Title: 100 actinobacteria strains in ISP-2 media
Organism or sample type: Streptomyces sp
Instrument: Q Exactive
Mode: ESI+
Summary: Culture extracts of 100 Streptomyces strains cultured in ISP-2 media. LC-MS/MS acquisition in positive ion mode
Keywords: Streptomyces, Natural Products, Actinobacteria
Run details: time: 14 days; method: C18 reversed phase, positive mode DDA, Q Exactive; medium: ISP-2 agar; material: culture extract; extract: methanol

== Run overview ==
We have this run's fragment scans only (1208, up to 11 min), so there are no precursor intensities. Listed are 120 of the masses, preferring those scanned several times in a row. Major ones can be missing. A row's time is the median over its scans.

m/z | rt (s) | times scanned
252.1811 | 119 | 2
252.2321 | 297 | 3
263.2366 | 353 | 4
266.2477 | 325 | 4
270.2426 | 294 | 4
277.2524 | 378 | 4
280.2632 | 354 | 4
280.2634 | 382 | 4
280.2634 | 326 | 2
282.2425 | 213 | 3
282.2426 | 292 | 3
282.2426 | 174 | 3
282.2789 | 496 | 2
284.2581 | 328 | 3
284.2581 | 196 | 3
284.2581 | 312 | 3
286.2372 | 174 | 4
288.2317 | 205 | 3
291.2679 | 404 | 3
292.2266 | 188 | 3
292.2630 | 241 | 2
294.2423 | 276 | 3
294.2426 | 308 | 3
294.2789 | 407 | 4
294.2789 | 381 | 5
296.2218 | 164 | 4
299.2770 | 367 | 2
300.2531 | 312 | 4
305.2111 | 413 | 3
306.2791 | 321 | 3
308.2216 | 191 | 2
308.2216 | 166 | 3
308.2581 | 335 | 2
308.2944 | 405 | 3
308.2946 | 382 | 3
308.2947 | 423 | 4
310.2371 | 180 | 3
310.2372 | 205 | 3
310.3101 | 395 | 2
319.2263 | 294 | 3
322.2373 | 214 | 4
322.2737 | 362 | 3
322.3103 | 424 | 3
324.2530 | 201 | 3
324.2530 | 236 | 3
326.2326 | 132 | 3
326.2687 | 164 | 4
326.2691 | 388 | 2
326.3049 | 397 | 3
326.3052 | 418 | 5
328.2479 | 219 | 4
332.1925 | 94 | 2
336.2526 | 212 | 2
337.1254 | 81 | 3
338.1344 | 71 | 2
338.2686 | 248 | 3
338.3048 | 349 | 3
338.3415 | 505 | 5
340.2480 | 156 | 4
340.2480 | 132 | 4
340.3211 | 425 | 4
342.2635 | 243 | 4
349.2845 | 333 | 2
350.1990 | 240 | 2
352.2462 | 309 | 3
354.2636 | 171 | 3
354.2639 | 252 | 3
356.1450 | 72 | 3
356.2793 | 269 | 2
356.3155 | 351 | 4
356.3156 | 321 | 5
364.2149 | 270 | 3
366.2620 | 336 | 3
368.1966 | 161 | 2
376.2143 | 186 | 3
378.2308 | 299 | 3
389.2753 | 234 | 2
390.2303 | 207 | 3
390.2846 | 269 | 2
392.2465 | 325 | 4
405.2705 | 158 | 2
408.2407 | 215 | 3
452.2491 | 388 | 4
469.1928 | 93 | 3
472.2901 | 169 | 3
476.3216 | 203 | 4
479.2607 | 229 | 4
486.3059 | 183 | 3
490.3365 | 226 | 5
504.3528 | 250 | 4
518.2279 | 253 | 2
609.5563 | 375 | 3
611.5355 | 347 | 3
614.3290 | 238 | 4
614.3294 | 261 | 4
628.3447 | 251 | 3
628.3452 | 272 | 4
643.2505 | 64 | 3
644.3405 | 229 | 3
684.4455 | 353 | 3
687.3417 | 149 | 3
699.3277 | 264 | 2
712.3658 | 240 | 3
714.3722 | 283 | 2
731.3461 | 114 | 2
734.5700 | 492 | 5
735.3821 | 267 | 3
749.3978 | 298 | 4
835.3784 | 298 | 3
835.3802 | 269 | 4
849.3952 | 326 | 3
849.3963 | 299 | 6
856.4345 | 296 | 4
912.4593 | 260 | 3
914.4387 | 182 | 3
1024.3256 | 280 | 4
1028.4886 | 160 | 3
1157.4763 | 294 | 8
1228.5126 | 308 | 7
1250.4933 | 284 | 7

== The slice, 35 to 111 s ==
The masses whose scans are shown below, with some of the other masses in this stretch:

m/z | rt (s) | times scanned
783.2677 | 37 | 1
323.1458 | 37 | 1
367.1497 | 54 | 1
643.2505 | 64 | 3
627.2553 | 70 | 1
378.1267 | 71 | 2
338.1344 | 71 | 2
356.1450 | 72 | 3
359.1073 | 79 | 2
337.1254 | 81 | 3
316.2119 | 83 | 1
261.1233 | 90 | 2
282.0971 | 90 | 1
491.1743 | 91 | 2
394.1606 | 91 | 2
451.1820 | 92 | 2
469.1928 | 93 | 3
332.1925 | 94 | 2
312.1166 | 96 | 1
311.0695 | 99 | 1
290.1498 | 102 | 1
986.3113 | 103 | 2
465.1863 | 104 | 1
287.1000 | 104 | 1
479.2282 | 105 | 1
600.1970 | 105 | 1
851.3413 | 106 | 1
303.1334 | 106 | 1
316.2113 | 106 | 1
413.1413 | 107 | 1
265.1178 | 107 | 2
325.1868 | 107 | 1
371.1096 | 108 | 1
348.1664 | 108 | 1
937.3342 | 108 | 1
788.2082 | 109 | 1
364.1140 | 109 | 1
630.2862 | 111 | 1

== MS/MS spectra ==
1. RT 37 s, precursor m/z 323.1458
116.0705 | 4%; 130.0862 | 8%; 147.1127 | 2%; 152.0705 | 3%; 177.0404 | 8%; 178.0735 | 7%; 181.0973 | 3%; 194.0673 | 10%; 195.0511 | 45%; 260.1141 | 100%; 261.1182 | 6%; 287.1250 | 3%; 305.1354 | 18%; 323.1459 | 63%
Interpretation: Losses from the precursor: H2O to 305.1354. Ranked ion formulas (unconfirmed): C13H27N2O3S2+, score 0.25.

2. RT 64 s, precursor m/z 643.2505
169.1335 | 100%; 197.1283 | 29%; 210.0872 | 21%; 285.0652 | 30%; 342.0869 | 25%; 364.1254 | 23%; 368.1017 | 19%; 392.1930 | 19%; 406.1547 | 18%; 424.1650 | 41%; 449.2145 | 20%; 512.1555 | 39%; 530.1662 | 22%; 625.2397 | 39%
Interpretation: Losses from the precursor: H2O to 625.2397.

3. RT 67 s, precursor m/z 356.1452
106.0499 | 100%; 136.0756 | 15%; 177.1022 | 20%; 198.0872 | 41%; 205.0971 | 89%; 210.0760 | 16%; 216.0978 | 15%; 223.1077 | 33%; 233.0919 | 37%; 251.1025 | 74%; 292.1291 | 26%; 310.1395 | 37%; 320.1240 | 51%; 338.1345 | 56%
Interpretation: Likely formula C15H21N3O7 ([M+H]+, ion C15H22N3O7+).
Peaks: 338.1345 = C15H20N3O6+ (H2O lost) | 320.1240 = C15H18N3O5+ (2 H2O lost) | 310.1395 = C14H20N3O5+ (CH2O2 lost) | 292.1291 = C14H18N3O4+ (CH2O2 + H2O lost) | 251.1025 = C12H15N2O4+ | 233.0919 = C12H13N2O3+ | 223.1077 = C11H15N2O3+ | 216.0978 = C8H14N3O4+ | 210.0760 = C10H12NO4+ | 205.0971 = C11H13N2O2+ | 198.0872 = C8H12N3O3+ | 177.1022 = C10H13N2O+ | 136.0756 = C8H10NO+ | 106.0499 = C3H8NO3+

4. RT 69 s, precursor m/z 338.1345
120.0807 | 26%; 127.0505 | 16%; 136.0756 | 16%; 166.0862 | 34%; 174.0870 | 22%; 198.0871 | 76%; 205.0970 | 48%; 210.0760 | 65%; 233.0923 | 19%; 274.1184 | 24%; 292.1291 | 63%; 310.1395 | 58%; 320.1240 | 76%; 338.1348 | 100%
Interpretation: Comes out with scan 3, and the two masses fit one molecule, C15H21N3O7, as [M+H]+ there and [M+H-H2O]+ here. The ion is then C15H20N3O6+.
Peaks: 338.1348 = C15H20N3O6+ precursor | 320.1240 = C15H18N3O5+ (H2O lost) | 310.1395 = C14H20N3O5+ (CO lost) | 292.1291 = C14H18N3O4+ (CH2O2 lost) | 274.1184 = C14H16N3O3+ (CH2O2 + H2O lost) | 233.0923 = C12H13N2O3+ | 210.0760 = C10H12NO4+ | 205.0970 = C11H13N2O2+ | 198.0871 = C8H12N3O3+ | 174.0870 = C6H12N3O3+ | 166.0862 = C9H12NO2+ | 136.0756 = C8H10NO+ | 127.0505 = C5H7N2O2+ | 120.0807 = C8H10N+

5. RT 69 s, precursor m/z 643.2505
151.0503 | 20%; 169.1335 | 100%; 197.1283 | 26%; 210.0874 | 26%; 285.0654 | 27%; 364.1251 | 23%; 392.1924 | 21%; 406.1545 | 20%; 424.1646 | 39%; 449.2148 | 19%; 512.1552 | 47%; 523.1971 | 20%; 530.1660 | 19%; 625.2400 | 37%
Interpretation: Losses from the precursor: H2O to 625.2400. Ranked ion formulas (unconfirmed): C32H39N2O12+, score 0.26.

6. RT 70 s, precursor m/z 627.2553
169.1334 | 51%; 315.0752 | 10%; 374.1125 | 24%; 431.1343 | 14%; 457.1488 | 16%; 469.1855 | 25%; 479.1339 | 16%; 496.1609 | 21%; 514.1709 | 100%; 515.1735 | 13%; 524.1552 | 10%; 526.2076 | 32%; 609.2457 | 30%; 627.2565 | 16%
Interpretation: Losses from the precursor: H2O to 609.2457. Ranked ion formulas (unconfirmed): C32H39N2O11+, score 0.27.

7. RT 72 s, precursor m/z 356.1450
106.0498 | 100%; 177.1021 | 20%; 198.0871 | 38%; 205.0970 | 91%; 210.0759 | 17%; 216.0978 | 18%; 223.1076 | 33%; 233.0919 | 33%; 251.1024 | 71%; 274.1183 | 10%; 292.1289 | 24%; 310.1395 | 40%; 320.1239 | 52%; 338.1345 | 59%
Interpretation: Likely formula C15H21N3O7 ([M+H]+, ion C15H22N3O7+).
Peaks: 338.1345 = C15H20N3O6+ (H2O lost) | 320.1239 = C15H18N3O5+ (2 H2O lost) | 310.1395 = C14H20N3O5+ (CH2O2 lost) | 292.1289 = C14H18N3O4+ (CH2O2 + H2O lost) | 274.1183 = C14H16N3O3+ | 251.1024 = C12H15N2O4+ | 233.0919 = C12H13N2O3+ | 223.1076 = C11H15N2O3+ | 216.0978 = C8H14N3O4+ | 210.0759 = C10H12NO4+ | 205.0970 = C11H13N2O2+ | 198.0871 = C8H12N3O3+ | 177.1021 = C10H13N2O+ | 106.0498 = C3H8NO3+

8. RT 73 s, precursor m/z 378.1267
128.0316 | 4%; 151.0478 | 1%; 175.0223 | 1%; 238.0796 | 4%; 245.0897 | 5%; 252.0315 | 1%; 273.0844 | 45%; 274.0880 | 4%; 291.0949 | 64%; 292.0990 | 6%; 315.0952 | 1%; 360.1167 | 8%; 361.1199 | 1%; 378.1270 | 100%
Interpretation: Comes out with scan 3, and the two masses fit one molecule, C15H21N3O7, as [M+H]+ there and [M+Na]+ here. The ion is then C15H21N3NaO7+.
Peaks: 378.1270 = C15H21N3NaO7+ precursor | 360.1167 = C15H19N3NaO6+ (H2O lost) | 291.0949 = C12H16N2NaO5+ (C3H5NO2 lost) | 273.0844 = C12H14N2NaO4+ | 245.0897 = C11H14N2NaO3+ | 238.0796 = C8H13N3NaO4+ | 128.0316 = C3H7NNaO3+

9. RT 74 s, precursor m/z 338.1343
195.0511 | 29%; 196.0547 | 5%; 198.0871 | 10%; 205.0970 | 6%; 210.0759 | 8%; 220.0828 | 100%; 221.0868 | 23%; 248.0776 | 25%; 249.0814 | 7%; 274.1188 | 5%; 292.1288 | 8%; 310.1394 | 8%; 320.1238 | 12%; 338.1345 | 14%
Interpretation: Elutes with scan 3, and together they fit one molecule, C15H21N3O7, as [M+H]+ there and [M+H-H2O]+ here. The ion is then C15H20N3O6+.
Peaks: 338.1345 = C15H20N3O6+ precursor | 320.1238 = C15H18N3O5+ (H2O lost) | 310.1394 = C14H20N3O5+ (CO lost) | 292.1288 = C14H18N3O4+ (CH2O2 lost) | 274.1188 = C14H16N3O3+ (CH2O2 + H2O lost) | 220.0828 = C8H14NO6+ | 210.0759 = C10H12NO4+ | 205.0970 = C11H13N2O2+ | 198.0871 = C8H12N3O3+

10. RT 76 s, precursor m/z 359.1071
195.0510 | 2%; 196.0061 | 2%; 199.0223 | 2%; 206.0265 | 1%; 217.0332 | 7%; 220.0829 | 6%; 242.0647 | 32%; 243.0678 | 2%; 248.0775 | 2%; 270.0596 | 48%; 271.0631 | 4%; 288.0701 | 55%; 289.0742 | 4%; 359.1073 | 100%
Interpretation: Ranked ion formulas (unconfirmed): C12H20N2NaO9+, score 0.11.

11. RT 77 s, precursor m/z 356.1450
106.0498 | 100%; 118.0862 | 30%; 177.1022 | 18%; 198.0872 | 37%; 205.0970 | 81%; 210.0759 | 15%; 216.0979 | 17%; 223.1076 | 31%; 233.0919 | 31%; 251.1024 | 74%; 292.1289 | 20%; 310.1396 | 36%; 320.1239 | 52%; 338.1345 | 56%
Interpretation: Likely formula C15H21N3O7 ([M+H]+, ion C15H22N3O7+).
Peaks: 338.1345 = C15H20N3O6+ (H2O lost) | 320.1239 = C15H18N3O5+ (2 H2O lost) | 310.1396 = C14H20N3O5+ (CH2O2 lost) | 292.1289 = C14H18N3O4+ (CH2O2 + H2O lost) | 251.1024 = C12H15N2O4+ | 233.0919 = C12H13N2O3+ | 223.1076 = C11H15N2O3+ | 216.0979 = C8H14N3O4+ | 210.0759 = C10H12NO4+ | 205.0970 = C11H13N2O2+ | 198.0872 = C8H12N3O3+ | 177.1022 = C10H13N2O+ | 118.0862 = C5H12NO2+ | 106.0498 = C3H8NO3+

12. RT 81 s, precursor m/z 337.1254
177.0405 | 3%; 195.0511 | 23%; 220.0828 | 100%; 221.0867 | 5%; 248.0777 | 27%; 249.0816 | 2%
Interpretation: Ranked ion formulas (unconfirmed): C13H25N2O4S2+, score 0.12.

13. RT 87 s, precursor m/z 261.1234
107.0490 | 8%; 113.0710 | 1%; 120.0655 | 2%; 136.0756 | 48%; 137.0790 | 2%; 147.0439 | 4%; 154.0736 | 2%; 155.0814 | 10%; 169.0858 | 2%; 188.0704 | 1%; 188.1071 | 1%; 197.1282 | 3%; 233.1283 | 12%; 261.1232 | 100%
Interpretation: Level 3: C14H16N2O3 | [M+H]+ | cyclo(tyrosyl-prolyl) or isomer | O=C1C(Cc2ccc(O)cc2)N=C(O)C2CCCN12.
Peaks: 261.1232 = C14H17N2O3+ precursor | 233.1283 = C13H17N2O2+ (CO lost) | 188.1071 = C12H14NO+ (C2H3NO2 lost) | 155.0814 = C7H11N2O2+ | 147.0439 = C9H7O2+ | 136.0756 = C8H10NO+ | 113.0710 = C5H9N2O+ | 107.0490 = C7H7O+

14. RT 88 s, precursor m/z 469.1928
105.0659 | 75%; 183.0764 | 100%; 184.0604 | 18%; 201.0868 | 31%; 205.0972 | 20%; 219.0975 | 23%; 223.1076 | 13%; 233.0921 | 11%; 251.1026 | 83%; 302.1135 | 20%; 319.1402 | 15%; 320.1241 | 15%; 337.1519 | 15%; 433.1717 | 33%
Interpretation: Likely formula C20H28N4O9 ([M+H]+, ion C20H29N4O9+).
Peaks: 433.1717 = C20H25N4O7+ (2 H2O lost) | 320.1241 = C15H18N3O5+ | 302.1135 = C15H16N3O4+ | 251.1026 = C12H15N2O4+ | 233.0921 = C12H13N2O3+ | 223.1076 = C11H15N2O3+ | 219.0975 = C8H15N2O5+ | 205.0972 = C11H13N2O2+ | 201.0868 = C8H13N2O4+ | 184.0604 = C8H10NO4+ | 183.0764 = C8H11N2O3+ | 105.0659 = C3H9N2O2+

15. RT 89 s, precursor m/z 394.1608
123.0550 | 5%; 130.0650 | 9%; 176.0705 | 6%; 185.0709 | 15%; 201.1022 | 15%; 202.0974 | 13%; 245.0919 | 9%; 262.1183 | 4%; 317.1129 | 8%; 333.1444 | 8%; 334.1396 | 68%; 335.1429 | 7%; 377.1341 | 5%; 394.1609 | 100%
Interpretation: Likely formula C18H23N3O7 ([M+H]+, ion C18H24N3O7+).
Peaks: 394.1609 = C18H24N3O7+ precursor | 377.1341 = C18H21N2O7+ (NH3 lost) | 334.1396 = C16H20N3O5+ (C2H4O2 lost) | 333.1444 = C17H21N2O5+ (CH3NO2 lost) | 317.1129 = C16H17N2O5+ (C2H7NO2 lost) | 262.1183 = C13H16N3O3+ | 245.0919 = C13H13N2O3+ | 202.0974 = C11H12N3O+ | 201.1022 = C12H13N2O+ | 185.0709 = C11H9N2O+ | 176.0705 = C10H10NO2+ | 130.0650 = C9H8N+ | 123.0550 = C6H7N2O+

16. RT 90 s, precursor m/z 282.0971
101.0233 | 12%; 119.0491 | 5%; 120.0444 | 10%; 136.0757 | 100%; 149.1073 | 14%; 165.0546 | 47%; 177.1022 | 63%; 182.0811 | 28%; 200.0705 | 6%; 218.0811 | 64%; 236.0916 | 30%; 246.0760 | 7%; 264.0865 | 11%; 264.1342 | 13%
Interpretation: [M+H]+ of C13H15NO6, probably O=C(O)CCC(=O)NC(Cc1ccc(O)cc1)C(=O)O.
Peaks: 264.0865 = C13H14NO5+ (H2O lost) | 246.0760 = C13H12NO4+ (2 H2O lost) | 236.0916 = C12H14NO4+ (CH2O2 lost) | 218.0811 = C12H12NO3+ (CH2O2 + H2O lost) | 200.0705 = C12H10NO2+ | 182.0811 = C9H12NO3+ (*NC(Cc1ccc(O)cc1)C(=O)O) | 165.0546 = C9H9O3+ (*C(Cc1ccc(O)cc1)C(=O)O) | 136.0757 = C8H10NO+ tyrosine immonium | 120.0444 = C7H6NO+ | 119.0491 = C8H7O+ | 101.0233 = C4H5O3+ (*C(=O)CCC(=O)O)
Chance of each structure for C13H15NO6 [M+H]+: O=C(O)CCC(=O)NC(Cc1ccc(O)cc1)C(=O)O, p=72% | other, p=28%

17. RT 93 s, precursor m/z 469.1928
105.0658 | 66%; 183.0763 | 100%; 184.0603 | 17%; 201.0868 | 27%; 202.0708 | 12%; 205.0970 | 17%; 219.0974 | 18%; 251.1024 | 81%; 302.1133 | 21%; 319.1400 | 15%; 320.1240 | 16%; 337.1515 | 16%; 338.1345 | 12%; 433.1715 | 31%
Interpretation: Likely formula C20H28N4O9 ([M+H]+, ion C20H29N4O9+).
Peaks: 433.1715 = C20H25N4O7+ (2 H2O lost) | 338.1345 = C15H20N3O6+ | 337.1515 = C15H21N4O5+ | 320.1240 = C15H18N3O5+ | 302.1133 = C15H16N3O4+ | 251.1024 = C12H15N2O4+ | 219.0974 = C8H15N2O5+ | 205.0970 = C11H13N2O2+ | 202.0708 = C8H12NO5+ | 201.0868 = C8H13N2O4+ | 184.0603 = C8H10NO4+ | 183.0763 = C8H11N2O3+ | 105.0658 = C3H9N2O2+

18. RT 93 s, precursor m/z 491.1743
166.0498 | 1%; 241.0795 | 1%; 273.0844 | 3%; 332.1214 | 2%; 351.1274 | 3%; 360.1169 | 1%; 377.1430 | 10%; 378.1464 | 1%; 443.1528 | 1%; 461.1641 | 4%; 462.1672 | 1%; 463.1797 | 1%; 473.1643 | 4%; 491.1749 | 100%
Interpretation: Comes out with scan 14, and together they fit one molecule, C20H28N4O9, as [M+H]+ there and [M+Na]+ here. That would make the ion C20H28N4NaO9+.
Peaks: 491.1749 = C20H28N4NaO9+ precursor | 473.1643 = C20H26N4NaO8+ (H2O lost) | 463.1797 = C19H28N4NaO8+ (CO lost) | 461.1641 = C19H26N4NaO8+ (CH2O lost) | 443.1528 = C19H24N4NaO7+ (CH4O2 lost) | 377.1430 = C15H22N4NaO6+ | 360.1169 = C15H19N3NaO6+ | 351.1274 = C13H20N4NaO6+ | 332.1214 = C14H19N3NaO5+ | 241.0795 = C8H14N2NaO5+ | 166.0498 = C8H8NO3+

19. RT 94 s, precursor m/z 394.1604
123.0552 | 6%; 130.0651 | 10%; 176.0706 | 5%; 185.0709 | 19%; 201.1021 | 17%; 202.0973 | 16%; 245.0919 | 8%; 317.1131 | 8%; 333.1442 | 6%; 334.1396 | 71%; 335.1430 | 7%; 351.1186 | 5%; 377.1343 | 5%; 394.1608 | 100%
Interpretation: Likely formula C18H23N3O7 ([M+H]+, ion C18H24N3O7+).
Peaks: 394.1608 = C18H24N3O7+ precursor | 377.1343 = C18H21N2O7+ (NH3 lost) | 351.1186 = C16H19N2O7+ (C2H5N lost) | 334.1396 = C16H20N3O5+ (C2H4O2 lost) | 333.1442 = C17H21N2O5+ (CH3NO2 lost) | 317.1131 = C16H17N2O5+ (C2H7NO2 lost) | 245.0919 = C13H13N2O3+ | 202.0973 = C11H12N3O+ | 201.1021 = C12H13N2O+ | 185.0709 = C11H9N2O+ | 176.0706 = C10H10NO2+ | 130.0651 = C9H8N+ | 123.0552 = C6H7N2O+

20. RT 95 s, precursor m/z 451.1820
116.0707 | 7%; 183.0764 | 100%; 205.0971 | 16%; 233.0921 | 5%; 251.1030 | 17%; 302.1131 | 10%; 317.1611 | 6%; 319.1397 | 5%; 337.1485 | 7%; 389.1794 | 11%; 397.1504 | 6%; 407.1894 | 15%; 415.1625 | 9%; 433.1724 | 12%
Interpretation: Elutes with scan 14, and together they fit one molecule, C20H28N4O9, as [M+H]+ there and [M+H-H2O]+ here. So this ion is probably C20H27N4O8+.
Peaks: 433.1724 = C20H25N4O7+ (H2O lost) | 415.1625 = C20H23N4O6+ (2 H2O lost) | 397.1504 = C20H21N4O5+ (3 H2O lost) | 319.1397 = C15H19N4O4+ | 302.1131 = C15H16N3O4+ | 251.1030 = C12H15N2O4+ | 233.0921 = C12H13N2O3+ | 205.0971 = C11H13N2O2+ | 183.0764 = C8H11N2O3+ | 116.0707 = C5H10NO2+

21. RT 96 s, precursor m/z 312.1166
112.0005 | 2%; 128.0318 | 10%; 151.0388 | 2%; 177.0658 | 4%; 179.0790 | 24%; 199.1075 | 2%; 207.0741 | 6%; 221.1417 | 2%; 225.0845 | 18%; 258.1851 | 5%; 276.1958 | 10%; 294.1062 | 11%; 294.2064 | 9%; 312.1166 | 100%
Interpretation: Likely formula C11H19N3O6 ([M+Na]+, ion C11H19N3NaO6+).
Peaks: 312.1166 = C11H19N3NaO6+ precursor | 294.1062 = C11H17N3NaO5+ (H2O lost) | 225.0845 = C8H14N2NaO4+ (C3H5NO2 lost) | 207.0741 = C8H12N2NaO3+ | 199.1075 = C9H15N2O3+ | 179.0790 = C7H12N2NaO2+ | 177.0658 = C9H9N2O2+ | 151.0388 = C8H7O3+ | 128.0318 = C3H7NNaO3+ | 112.0005 = C2H3NNaO3+

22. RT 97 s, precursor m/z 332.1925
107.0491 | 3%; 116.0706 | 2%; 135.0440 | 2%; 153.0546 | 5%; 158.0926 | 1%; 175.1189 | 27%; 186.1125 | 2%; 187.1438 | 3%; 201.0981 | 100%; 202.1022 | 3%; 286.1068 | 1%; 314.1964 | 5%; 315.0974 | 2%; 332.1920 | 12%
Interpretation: Unknown.

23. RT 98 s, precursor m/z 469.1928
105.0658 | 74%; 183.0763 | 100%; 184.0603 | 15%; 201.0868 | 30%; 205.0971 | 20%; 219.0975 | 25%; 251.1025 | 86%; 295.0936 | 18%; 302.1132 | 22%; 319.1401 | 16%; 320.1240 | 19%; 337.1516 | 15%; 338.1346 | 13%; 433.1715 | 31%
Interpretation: Likely formula C20H28N4O9 ([M+H]+, ion C20H29N4O9+).
Peaks: 433.1715 = C20H25N4O7+ (2 H2O lost) | 338.1346 = C15H20N3O6+ | 337.1516 = C15H21N4O5+ | 320.1240 = C15H18N3O5+ | 302.1132 = C15H16N3O4+ | 295.0936 = C13H15N2O6+ | 251.1025 = C12H15N2O4+ | 219.0975 = C8H15N2O5+ | 205.0971 = C11H13N2O2+ | 201.0868 = C8H13N2O4+ | 184.0603 = C8H10NO4+ | 183.0763 = C8H11N2O3+ | 105.0658 = C3H9N2O2+

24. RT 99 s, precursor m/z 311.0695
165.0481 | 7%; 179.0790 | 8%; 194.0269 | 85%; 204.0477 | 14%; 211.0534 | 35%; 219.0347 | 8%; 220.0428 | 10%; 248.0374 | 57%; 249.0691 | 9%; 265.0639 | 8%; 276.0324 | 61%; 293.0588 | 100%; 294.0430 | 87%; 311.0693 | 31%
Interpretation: Likely formula C13H14N2O5S ([M+H]+, ion C13H15N2O5S+).
Peaks: 311.0693 = C13H15N2O5S+ precursor | 294.0430 = C13H12NO5S+ (NH3 lost) | 293.0588 = C13H13N2O4S+ (H2O lost) | 276.0324 = C13H10NO4S+ (H2O + NH3 lost) | 265.0639 = C12H13N2O3S+ (CH2O2 lost) | 249.0691 = C12H13N2O2S+ (CH2O3 lost) | 248.0374 = C12H10NO3S+ (CH5NO2 lost) | 220.0428 = C11H10NO2S+ (C2H5NO3 lost) | 211.0534 = C9H11N2O2S+ | 204.0477 = C11H10NOS+ | 194.0269 = C9H8NO2S+ | 165.0481 = C8H9N2S+

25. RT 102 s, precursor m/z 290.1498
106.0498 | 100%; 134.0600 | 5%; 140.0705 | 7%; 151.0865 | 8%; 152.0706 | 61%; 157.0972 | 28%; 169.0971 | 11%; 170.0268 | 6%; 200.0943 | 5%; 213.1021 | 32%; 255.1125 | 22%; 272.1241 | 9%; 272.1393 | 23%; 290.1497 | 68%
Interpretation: Likely formula C15H19N3O3 ([M+H]+, ion C15H20N3O3+).
Peaks: 290.1497 = C15H20N3O3+ precursor | 272.1393 = C15H18N3O2+ (H2O lost) | 255.1125 = C15H15N2O2+ (H2O + NH3 lost) | 213.1021 = C13H13N2O+ (C2H7NO2 lost) | 169.0971 = C8H13N2O2+ | 157.0972 = C7H13N2O2+ | 152.0706 = C8H10NO2+ | 151.0865 = C8H11N2O+ | 140.0705 = C7H10NO2+ | 134.0600 = C8H8NO+ | 106.0498 = C3H8NO3+

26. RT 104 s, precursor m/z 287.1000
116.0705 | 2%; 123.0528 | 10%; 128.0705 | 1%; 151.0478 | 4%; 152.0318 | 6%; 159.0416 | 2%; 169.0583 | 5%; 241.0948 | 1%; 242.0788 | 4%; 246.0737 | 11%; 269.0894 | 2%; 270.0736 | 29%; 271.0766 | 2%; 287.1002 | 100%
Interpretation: Phenylacetylglutamine, NC(=O)CCC(NC(=O)Cc1ccccc1)C(=O)O; C13H16N2O4, [M+Na]+. No standard was run.
Peaks: 287.1002 = C13H16N2NaO4+ precursor | 270.0736 = C13H13NNaO4+ (NH3 lost) | 269.0894 = C13H14N2NaO3+ (H2O lost) | 246.0737 = C11H13NNaO4+ (C2H3N lost) | 242.0788 = C12H13NNaO3+ (CH3NO lost) | 169.0583 = C5H10N2NaO3+ | 159.0416 = C8H8NaO2+ | 152.0318 = C5H7NNaO3+ | 151.0478 = C5H8N2NaO2+ | 128.0705 = C6H10NO2+ | 123.0528 = C4H8N2NaO+ | 116.0705 = C5H10NO2+
Chance of each structure for C13H16N2O4 [M+Na]+: Phenylacetylglutamine, NC(=O)CCC(NC(=O)Cc1ccccc1)C(=O)O, p=92% | other, p=8%

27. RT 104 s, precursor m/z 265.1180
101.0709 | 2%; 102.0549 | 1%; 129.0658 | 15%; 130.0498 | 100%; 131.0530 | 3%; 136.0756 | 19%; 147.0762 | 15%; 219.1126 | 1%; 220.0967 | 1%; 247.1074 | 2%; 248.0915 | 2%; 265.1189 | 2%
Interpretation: Elutes with scan 26, and the two masses fit one molecule, C13H16N2O4, as [M+Na]+ there and [M+H]+ here. Phenylacetylglutamine, C13H16N2O4, [M+H]+, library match (level 2). SMILES N(C(=O)Cc1ccccc1)C(CCC(N)=O)C(=O)O.
Peaks: 265.1189 = C13H17N2O4+ precursor | 248.0915 = C13H14NO4+ (NH3 lost) | 247.1074 = C13H15N2O3+ (H2O lost) | 147.0762 = C5H11N2O3+ (*NC(CCC(N)=O)C(=O)O) | 136.0756 = C8H10NO+ (*NC(=O)Cc1ccccc1) | 130.0498 = C5H8NO3+ (*C(CCC(N)=O)C(=O)O) | 129.0658 = C5H9N2O2+ | 101.0709 = C4H9N2O+

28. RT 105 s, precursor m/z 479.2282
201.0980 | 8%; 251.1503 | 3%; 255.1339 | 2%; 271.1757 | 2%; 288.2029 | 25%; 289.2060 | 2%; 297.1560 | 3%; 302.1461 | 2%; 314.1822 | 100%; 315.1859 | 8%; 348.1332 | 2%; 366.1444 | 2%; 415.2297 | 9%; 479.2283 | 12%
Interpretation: No annotation.

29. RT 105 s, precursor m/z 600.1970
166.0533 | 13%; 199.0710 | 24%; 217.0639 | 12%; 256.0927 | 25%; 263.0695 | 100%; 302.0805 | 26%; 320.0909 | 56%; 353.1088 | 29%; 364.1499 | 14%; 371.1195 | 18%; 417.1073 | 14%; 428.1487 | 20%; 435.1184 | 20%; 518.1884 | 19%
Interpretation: Ranked ion formulas (unconfirmed): C32H30N3O9+, score 0.09.

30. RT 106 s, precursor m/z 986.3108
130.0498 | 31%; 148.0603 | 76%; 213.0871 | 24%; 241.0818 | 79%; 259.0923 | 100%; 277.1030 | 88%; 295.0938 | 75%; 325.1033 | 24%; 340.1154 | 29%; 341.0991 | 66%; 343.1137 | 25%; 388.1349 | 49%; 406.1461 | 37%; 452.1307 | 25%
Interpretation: [M+H]+ of C40H47N11O19; a weak lead is Nc1nc2ncc(CN(C=O)c3ccc(C(=O)NC(CCC(=O)NC(CCC(=O)NC(CCC(=O)NC(CCC(=O)NC(CCC(=O)O)C(=O)O)C(=O)O)C(=O)O)C(=O)O)C(=O)O)cc3)nc2c(=O)[nH]1 or something close to it.
Peaks: 259.0923 = C10H15N2O6+ | 241.0818 = C10H13N2O5+ | 213.0871 = C9H13N2O4+ | 148.0603 = C5H10NO4+ | 130.0498 = C5H8NO3+
Chance of each structure for C40H47N11O19 [M+H]+: Nc1nc2ncc(CN(C=O)c3ccc(C(=O)NC(CCC(=O)NC(CCC(=O)NC(CCC(=O)NC(CCC(=O)NC(CCC(=O)O)C(=O)O)C(=O)O)C(=O)O)C(=O)O)C(=O)O)cc3)nc2c(=O)[nH]1, p=16% | other, p=84%

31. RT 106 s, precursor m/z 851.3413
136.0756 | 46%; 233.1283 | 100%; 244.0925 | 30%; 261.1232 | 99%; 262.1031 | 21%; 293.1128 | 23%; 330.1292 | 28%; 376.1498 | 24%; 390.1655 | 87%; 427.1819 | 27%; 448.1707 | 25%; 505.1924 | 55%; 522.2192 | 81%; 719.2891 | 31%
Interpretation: Unassigned.

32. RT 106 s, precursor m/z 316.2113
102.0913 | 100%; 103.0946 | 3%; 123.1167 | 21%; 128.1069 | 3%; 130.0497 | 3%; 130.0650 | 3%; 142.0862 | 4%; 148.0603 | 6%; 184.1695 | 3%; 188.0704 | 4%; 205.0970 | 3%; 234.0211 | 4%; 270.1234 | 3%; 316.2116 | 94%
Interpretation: Ion formula probably C16H30NO5+.
Peaks: 316.2116 = C16H30NO5+ precursor | 148.0603 = C5H10NO4+ | 142.0862 = C7H12NO2+ | 123.1167 = C9H15+ | 102.0913 = C5H12NO+
Chance of each structure for C16H29NO5 [M+H]+: CC1(C)CC(OC(=O)CCCC(=O)O)CC(C)(C)N1CCO (in silico), p=12% | other, p=88%

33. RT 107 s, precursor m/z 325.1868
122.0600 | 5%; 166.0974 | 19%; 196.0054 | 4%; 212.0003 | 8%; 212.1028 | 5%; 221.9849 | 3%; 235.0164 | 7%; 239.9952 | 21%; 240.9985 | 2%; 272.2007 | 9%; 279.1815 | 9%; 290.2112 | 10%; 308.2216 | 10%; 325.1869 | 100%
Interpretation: The ion is C15H25N4O4+. A better scan would help confirm this.

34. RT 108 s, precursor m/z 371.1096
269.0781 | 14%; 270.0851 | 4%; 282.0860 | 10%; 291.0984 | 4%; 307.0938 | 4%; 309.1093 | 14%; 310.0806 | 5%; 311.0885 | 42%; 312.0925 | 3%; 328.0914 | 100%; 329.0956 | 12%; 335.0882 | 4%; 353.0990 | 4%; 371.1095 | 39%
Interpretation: Losses from the precursor: C2H4O2 to 311.0885. Ranked ion formulas (unconfirmed): C15H19N2O9+, score 0.41.

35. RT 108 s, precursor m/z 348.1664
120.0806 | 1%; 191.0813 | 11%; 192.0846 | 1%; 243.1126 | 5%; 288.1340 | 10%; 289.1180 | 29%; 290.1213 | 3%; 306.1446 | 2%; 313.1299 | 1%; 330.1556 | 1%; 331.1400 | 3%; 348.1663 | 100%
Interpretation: Likely formula C16H21N5O4 ([M+H]+, ion C16H22N5O4+). Likely class: Carboxylic acids and derivatives.
Peaks: 348.1663 = C16H22N5O4+ precursor | 331.1400 = C16H19N4O4+ (NH3 lost) | 330.1556 = C16H20N5O3+ (H2O lost) | 306.1446 = C15H20N3O4+ (CH2N2 lost) | 289.1180 = C15H17N2O4+ (CH5N3 lost) | 288.1340 = C15H18N3O3+ (CH4N2O lost) | 243.1126 = C14H15N2O2+ | 191.0813 = C10H11N2O2+

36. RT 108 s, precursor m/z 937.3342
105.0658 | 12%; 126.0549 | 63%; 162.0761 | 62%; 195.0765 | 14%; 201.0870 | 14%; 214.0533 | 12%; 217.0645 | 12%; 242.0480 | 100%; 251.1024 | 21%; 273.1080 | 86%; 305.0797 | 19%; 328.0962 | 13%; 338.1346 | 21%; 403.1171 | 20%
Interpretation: By mass alone: 105.0658 C3H9N2O2+.

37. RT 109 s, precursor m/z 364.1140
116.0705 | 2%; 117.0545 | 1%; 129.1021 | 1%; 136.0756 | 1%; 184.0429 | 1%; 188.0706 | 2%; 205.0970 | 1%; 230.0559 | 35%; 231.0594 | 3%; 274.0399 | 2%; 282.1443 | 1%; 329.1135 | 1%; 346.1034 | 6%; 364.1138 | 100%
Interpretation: [M+H]+ of C16H17N3O7, probably 7,8-Didemethyl-8-hydroxy-5-deazariboflavin, O=c1nc2n(CC(O)C(O)C(O)CO)c3cc(O)ccc3cc-2c(=O)[nH]1.
Peaks: 364.1138 = C16H18N3O7+ precursor | 346.1034 = C16H16N3O6+ (H2O lost) | 230.0559 = C11H8N3O3+ (*n1c2nc(=O)[nH]c(=O)c-2cc2ccc(O)cc21) | 188.0706 = C11H10NO2+ | 116.0705 = C5H10NO2+
Chance of each structure for C16H17N3O7 [M+H]+: 7,8-Didemethyl-8-hydroxy-5-deazariboflavin, O=c1nc2n(CC(O)C(O)C(O)CO)c3cc(O)ccc3cc-2c(=O)[nH]1, p=77% | other, p=23%

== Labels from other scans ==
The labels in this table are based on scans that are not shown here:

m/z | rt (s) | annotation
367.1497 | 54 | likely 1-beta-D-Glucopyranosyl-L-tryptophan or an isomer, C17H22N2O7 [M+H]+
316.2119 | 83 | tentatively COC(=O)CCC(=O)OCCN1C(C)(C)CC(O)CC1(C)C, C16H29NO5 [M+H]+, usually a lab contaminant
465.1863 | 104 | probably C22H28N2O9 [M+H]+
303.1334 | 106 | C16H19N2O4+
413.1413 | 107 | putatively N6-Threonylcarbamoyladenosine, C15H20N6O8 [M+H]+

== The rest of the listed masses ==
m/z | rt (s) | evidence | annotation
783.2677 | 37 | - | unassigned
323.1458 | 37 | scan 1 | unassigned
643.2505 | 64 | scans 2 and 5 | unassigned
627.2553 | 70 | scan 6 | unassigned
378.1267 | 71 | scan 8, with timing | probably [M+Na]+ of the molecule that gives 356.1450 (C15H21N3O7)
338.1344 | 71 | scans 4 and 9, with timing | probably [M+H-H2O]+ of the molecule that gives 356.1450 (C15H21N3O7)
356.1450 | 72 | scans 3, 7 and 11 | probably C15H21N3O7 [M+H]+
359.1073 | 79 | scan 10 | unassigned
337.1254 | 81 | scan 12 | unassigned
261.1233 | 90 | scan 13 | tentatively cyclo(tyrosyl-prolyl) or an isomer, C14H16N2O3 [M+H]+
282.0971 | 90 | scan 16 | likely O=C(O)CCC(=O)NC(Cc1ccc(O)cc1)C(=O)O, C13H15NO6 [M+H]+
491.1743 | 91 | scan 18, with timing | probably [M+Na]+ of the molecule that gives 469.1928 (C20H28N4O9)
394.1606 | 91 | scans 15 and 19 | probably C18H23N3O7 [M+H]+
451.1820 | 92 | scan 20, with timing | probably [M+H-H2O]+ of the molecule that gives 469.1928 (C20H28N4O9)
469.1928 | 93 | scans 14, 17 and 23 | probably C20H28N4O9 [M+H]+
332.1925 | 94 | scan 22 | unassigned
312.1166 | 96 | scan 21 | probably C11H19N3O6 [M+Na]+
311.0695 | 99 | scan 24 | probably C13H14N2O5S [M+H]+
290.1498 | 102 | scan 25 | probably C15H19N3O3 [M+H]+
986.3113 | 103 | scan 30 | tentatively Nc1nc2ncc(CN(C=O)c3ccc(C(=O)NC(CCC(=O)NC(CCC(=O)NC(CCC(=O)NC(CCC(=O)NC(CCC(=O)O)C(=O)O)C(=O)O)C(=O)O)C(=O)O)C(=O)O)cc3)nc2c(=O)[nH]1 or an isomer, C40H47N11O19 [M+H]+
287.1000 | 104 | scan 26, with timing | probably [M+Na]+ of the molecule that gives 265.1178 (putatively Phenylacetylglutamine)
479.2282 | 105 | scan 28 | unassigned
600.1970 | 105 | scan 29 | unassigned
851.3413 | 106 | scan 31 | unassigned
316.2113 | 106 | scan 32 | tentatively C16H30NO5+
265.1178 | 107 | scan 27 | putatively Phenylacetylglutamine, C13H16N2O4 [M+H]+
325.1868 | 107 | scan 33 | probably C15H25N4O4+
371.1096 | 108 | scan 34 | unassigned
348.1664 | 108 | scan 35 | probably C16H21N5O4 [M+H]+
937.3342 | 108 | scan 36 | unassigned
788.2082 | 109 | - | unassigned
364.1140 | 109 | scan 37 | likely 7,8-Didemethyl-8-hydroxy-5-deazariboflavin, C16H17N3O7 [M+H]+
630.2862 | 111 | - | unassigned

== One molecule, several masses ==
- At 72 s, 3 masses probably come from one molecule, C15H21N3O7: 356.1450 [M+H]+, 378.1267 [M+Na]+ and 338.1344 [M+H-H2O]+.
- At 93 s, 3 masses probably come from one molecule, C20H28N4O9: 469.1928 [M+H]+, 491.1743 [M+Na]+ and 451.1820 [M+H-H2O]+.
- At 107 s, 2 masses probably come from one molecule, putatively Phenylacetylglutamine (C13H16N2O4): 265.1178 [M+H]+ and 287.1000 [M+Na]+.